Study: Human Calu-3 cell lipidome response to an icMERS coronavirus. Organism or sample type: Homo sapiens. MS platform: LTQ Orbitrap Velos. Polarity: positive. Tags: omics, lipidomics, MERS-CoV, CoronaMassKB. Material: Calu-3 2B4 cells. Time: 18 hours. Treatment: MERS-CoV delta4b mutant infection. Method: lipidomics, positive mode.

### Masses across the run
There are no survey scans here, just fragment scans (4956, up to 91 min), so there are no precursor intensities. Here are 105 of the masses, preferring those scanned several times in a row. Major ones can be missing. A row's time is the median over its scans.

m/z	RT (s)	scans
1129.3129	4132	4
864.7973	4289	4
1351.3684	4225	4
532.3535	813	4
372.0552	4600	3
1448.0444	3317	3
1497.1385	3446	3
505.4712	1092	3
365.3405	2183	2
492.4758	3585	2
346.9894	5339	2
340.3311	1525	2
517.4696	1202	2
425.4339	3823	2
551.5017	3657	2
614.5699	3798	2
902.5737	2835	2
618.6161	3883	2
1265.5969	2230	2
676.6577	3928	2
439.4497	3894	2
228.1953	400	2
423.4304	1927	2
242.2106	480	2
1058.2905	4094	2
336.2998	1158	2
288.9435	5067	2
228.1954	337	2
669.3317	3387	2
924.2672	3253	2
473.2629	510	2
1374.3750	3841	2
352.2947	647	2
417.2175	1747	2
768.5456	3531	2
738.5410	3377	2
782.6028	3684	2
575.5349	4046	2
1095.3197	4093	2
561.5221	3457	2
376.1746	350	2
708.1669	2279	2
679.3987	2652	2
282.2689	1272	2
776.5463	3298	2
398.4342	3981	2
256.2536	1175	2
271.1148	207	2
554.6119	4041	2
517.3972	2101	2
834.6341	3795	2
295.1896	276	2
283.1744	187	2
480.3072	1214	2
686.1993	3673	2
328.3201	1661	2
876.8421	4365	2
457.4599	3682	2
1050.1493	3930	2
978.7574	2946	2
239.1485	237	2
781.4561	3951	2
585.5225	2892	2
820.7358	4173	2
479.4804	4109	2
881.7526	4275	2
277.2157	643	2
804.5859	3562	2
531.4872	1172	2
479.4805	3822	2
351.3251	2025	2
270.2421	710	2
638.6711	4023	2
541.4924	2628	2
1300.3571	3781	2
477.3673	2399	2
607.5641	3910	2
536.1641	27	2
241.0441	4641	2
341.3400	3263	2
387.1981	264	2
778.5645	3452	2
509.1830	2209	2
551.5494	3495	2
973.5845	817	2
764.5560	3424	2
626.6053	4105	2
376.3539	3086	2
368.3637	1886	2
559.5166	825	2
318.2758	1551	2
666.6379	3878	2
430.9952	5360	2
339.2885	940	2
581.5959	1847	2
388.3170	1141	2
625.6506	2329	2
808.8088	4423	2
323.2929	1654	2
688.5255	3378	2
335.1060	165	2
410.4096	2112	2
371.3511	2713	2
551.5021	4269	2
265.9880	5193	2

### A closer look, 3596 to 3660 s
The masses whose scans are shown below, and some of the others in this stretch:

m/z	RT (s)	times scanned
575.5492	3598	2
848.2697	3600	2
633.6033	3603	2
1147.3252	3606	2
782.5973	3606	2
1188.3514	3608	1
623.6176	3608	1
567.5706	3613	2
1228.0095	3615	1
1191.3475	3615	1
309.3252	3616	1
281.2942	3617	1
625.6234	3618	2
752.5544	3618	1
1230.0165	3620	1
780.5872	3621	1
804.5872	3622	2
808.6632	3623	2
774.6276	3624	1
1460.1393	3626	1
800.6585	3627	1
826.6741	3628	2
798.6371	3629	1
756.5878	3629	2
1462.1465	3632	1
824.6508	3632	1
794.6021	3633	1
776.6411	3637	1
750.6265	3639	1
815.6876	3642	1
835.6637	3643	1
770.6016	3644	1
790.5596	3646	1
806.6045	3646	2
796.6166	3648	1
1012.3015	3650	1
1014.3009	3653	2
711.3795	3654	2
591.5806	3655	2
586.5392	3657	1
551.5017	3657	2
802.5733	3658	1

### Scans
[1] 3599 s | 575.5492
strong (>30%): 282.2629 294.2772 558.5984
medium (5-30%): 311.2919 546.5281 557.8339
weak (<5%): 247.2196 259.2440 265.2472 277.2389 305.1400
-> The ion is C37H71N2O2+. This scan alone may not settle the call. Much of the strong signal is not assigned to this ion.

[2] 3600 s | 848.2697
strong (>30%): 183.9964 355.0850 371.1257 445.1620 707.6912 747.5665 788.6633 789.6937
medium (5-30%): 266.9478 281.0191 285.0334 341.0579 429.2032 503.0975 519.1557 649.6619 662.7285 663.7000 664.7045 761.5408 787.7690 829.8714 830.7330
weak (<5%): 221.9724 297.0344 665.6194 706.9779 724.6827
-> Reads as siloxane background ion. This scan alone may not settle the call. (p = 0.93)

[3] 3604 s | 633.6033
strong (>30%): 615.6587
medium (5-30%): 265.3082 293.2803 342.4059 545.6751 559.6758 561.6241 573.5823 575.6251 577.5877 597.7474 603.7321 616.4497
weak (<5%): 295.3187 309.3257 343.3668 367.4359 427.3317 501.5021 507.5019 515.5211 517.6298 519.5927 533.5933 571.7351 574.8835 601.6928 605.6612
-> Reads as inorganic or metal-containing ion. (p = 0.65)

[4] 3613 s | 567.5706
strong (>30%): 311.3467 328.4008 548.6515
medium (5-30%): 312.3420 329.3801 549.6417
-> Tentative composition C36H73N2O2+. What was isolated is the M+2 isotope of that ion.

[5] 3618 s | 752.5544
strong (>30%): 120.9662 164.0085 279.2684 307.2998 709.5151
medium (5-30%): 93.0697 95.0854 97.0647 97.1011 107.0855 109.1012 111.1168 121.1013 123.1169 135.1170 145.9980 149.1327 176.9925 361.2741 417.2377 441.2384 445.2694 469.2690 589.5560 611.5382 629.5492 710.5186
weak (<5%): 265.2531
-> Tentative composition C41H80NNaO7P+. This scan alone may not settle the call. (p = 0.57).
Peak assignments:
- 709.5151: C39H75NaO7P+ loss of C2H5N
- 629.5492: C39H74NaO4+
- 611.5382: C39H72NaO3+
- 469.2690: C23H43NaO6P+
- 445.2694: C21H43NaO6P+
- 441.2384: C21H39NaO6P+
- 417.2377: C19H39NaO6P+
- 361.2741: C23H37O3+
- 307.2998: C21H39O+
- 279.2684: C19H35O+
- 265.2531: C18H33O+
- 176.9925: C3H7NaO5P+
- 164.0085: C2H8NNaO4P+
- 149.1327: C11H17+
- 145.9980: C2H6NNaO3P+
- 135.1170: C10H15+
- 123.1169: C9H15+
- 121.1013: C9H13+
- 111.1168: C8H15+
- 109.1012: C8H13+
- 107.0855: C8H11+
- 97.1011: C7H13+
- 97.0647: C6H9O+
- 95.0854: C7H11+
- 93.0697: C7H9+

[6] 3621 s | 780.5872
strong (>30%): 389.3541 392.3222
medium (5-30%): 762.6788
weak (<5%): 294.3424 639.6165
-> Tentative composition C45H83NO7P+. (p = 0.56)

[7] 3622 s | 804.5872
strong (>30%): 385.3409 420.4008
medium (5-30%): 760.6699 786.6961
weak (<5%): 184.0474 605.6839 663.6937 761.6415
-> The ion is C47H83NO7P+. This scan alone may not settle the call. Much of the strong signal is not assigned to this ion.

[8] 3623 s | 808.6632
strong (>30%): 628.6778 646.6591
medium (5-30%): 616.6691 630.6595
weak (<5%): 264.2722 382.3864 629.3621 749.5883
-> C48H90NO8+; most likely C48H89NO8 as [M+H]+. No structure assigned. (p = 0.92). Class: Sphingolipids. This scan alone may not settle the call.
Peak assignments:
- 628.6778: C44H86N+

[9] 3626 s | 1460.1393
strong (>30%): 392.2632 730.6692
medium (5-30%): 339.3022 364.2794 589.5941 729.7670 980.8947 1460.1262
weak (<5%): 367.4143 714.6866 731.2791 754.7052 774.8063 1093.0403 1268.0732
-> Tentative composition C82H161N2O14P2+. This ion alone may not settle the call. Much of the strong signal is not assigned to this ion.

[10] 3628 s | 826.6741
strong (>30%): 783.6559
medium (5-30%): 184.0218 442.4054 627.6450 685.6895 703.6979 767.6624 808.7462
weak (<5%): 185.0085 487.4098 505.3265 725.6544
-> A weak lead: HexCer 42:1;O4, C48H93NO10, [M+H-H2O]+. This scan alone may not settle the call. (p = 0.66).
Peak assignments:
- 685.6895: C47H89O2+
- 627.6450: C44H83O+
- 442.4054: C30H52NO+

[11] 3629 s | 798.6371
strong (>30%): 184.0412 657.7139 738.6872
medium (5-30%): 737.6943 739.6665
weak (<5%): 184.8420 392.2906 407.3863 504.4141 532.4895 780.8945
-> Tentative composition C46H89NO7P+. This scan alone may not settle the call. Much of the strong signal is not assigned to this ion.

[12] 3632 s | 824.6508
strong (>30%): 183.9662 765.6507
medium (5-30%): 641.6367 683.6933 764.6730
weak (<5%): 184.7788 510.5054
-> The ion is C48H91NO7P+. This scan alone may not settle the call.

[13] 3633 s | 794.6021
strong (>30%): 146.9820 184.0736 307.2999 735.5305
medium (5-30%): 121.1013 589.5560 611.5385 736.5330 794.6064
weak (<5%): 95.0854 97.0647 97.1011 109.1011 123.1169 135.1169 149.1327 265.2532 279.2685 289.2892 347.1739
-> A weak lead: PC O-36:2, C44H86NO7P, [M+Na]+. (p = 0.66).
Peak assignments:
- 794.6064: C44H86NNaO7P+ precursor
- 735.5305: C41H77NaO7P+ loss of C3H9N
- 307.2999: C21H39O+
- 146.9820: C2H5NaO4P+
- 135.1169: C10H15+
- 121.1013: C9H13+
- 109.1011: C8H13+
- 95.0854: C7H11+

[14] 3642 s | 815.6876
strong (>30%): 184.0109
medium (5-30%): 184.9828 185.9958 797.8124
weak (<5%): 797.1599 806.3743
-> Tentative composition C47H94N2O6P+. What was isolated is the M+2 isotope of that ion.

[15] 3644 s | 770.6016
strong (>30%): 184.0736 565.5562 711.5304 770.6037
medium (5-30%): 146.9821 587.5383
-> Tentative composition C42H86NNaO7P+. (p = 0.81). Class: Glycerophospholipids.
Peak assignments:
- 770.6037: C42H86NNaO7P+ precursor
- 711.5304: C39H77NaO7P+ loss of C3H9N
- 565.5562: C37H73O3+
- 146.9821: C2H5NaO4P+

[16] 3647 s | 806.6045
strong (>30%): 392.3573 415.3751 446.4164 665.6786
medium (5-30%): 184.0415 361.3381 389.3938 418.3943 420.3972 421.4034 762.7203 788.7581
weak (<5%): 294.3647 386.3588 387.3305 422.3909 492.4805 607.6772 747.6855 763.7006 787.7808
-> Tentative composition C47H85NO7P+. This scan alone may not settle the call.

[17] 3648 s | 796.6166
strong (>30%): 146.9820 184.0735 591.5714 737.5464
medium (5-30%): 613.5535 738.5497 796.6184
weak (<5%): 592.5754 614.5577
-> Tentative composition C44H88NNaO7P+. (p = 0.80). Class: Glycerophospholipids.
Peak assignments:
- 796.6184: C44H88NNaO7P+ precursor
- 737.5464: C41H79NaO7P+ loss of C3H9N
- 146.9820: C2H5NaO4P+

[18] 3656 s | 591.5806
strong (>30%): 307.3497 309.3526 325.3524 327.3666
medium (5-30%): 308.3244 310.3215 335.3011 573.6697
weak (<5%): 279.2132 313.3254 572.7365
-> Tentative composition C38H75N2O2+.

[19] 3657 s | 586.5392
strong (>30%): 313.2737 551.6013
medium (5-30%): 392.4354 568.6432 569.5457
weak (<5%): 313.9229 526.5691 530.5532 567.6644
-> Tentative composition C35H72NO5+.

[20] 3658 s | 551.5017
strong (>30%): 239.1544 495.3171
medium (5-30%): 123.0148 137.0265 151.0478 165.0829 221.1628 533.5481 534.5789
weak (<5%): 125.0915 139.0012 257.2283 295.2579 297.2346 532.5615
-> The ion is C35H67O4+. This scan alone may not settle the call. Much of the strong signal is not assigned to this ion.

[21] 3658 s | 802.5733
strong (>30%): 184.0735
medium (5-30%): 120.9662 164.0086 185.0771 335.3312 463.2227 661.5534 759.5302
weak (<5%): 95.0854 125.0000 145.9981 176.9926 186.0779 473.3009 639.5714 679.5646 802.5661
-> Tentative composition C45H82NNaO7P+. This ion alone may not settle the call. (p = 0.59).
Peak assignments:
- 802.5661: C45H82NNaO7P+ precursor
- 759.5302: C43H77NaO7P+ loss of C2H5N
- 661.5534: C43H74NaO3+
- 463.2227: C23H37NaO6P+
- 335.3312: C23H43O+
- 164.0086: C2H8NNaO4P+

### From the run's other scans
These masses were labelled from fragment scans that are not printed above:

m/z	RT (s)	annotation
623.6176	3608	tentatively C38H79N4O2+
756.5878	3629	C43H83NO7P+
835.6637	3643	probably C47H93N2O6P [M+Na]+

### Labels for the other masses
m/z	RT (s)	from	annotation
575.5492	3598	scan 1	probably C37H71N2O2+ (the spectrum may be mixed)
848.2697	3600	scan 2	probably a siloxane background ion
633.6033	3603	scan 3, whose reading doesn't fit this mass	unknown
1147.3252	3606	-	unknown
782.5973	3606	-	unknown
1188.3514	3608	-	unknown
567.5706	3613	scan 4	perhaps an isotope peak of C36H73N2O2+
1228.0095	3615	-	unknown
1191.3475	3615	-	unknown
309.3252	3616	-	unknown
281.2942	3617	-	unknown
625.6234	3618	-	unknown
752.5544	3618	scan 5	tentatively C41H80NNaO7P+
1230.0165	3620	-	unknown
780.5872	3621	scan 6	tentatively C45H83NO7P+
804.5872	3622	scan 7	probably C47H83NO7P+ (the spectrum may be mixed)
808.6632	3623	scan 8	probably C48H89NO8 [M+H]+
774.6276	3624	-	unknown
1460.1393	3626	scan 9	tentatively C82H161N2O14P2+ (the spectrum may be mixed)
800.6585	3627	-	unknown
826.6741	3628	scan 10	tentatively HexCer 42:1;O4, C48H93NO10 [M+H-H2O]+
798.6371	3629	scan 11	tentatively C46H89NO7P+ (the spectrum may be mixed)
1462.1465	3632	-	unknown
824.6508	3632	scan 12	probably C48H91NO7P+
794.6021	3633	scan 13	tentatively PC O-36:2, C44H86NO7P [M+Na]+
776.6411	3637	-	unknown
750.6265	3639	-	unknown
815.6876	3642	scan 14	perhaps an isotope peak of C47H94N2O6P+
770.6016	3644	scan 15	tentatively C42H86NNaO7P+
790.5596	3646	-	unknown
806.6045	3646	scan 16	tentatively C47H85NO7P+
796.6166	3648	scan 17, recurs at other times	tentatively C44H88NNaO7P+ (perhaps background, or a peak's tail)
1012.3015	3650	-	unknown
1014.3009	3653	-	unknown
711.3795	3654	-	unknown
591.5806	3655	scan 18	tentatively C38H75N2O2+
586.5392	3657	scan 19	tentatively C35H72NO5+
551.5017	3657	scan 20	probably C35H67O4+ (the spectrum may be mixed)
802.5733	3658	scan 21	tentatively C45H82NNaO7P+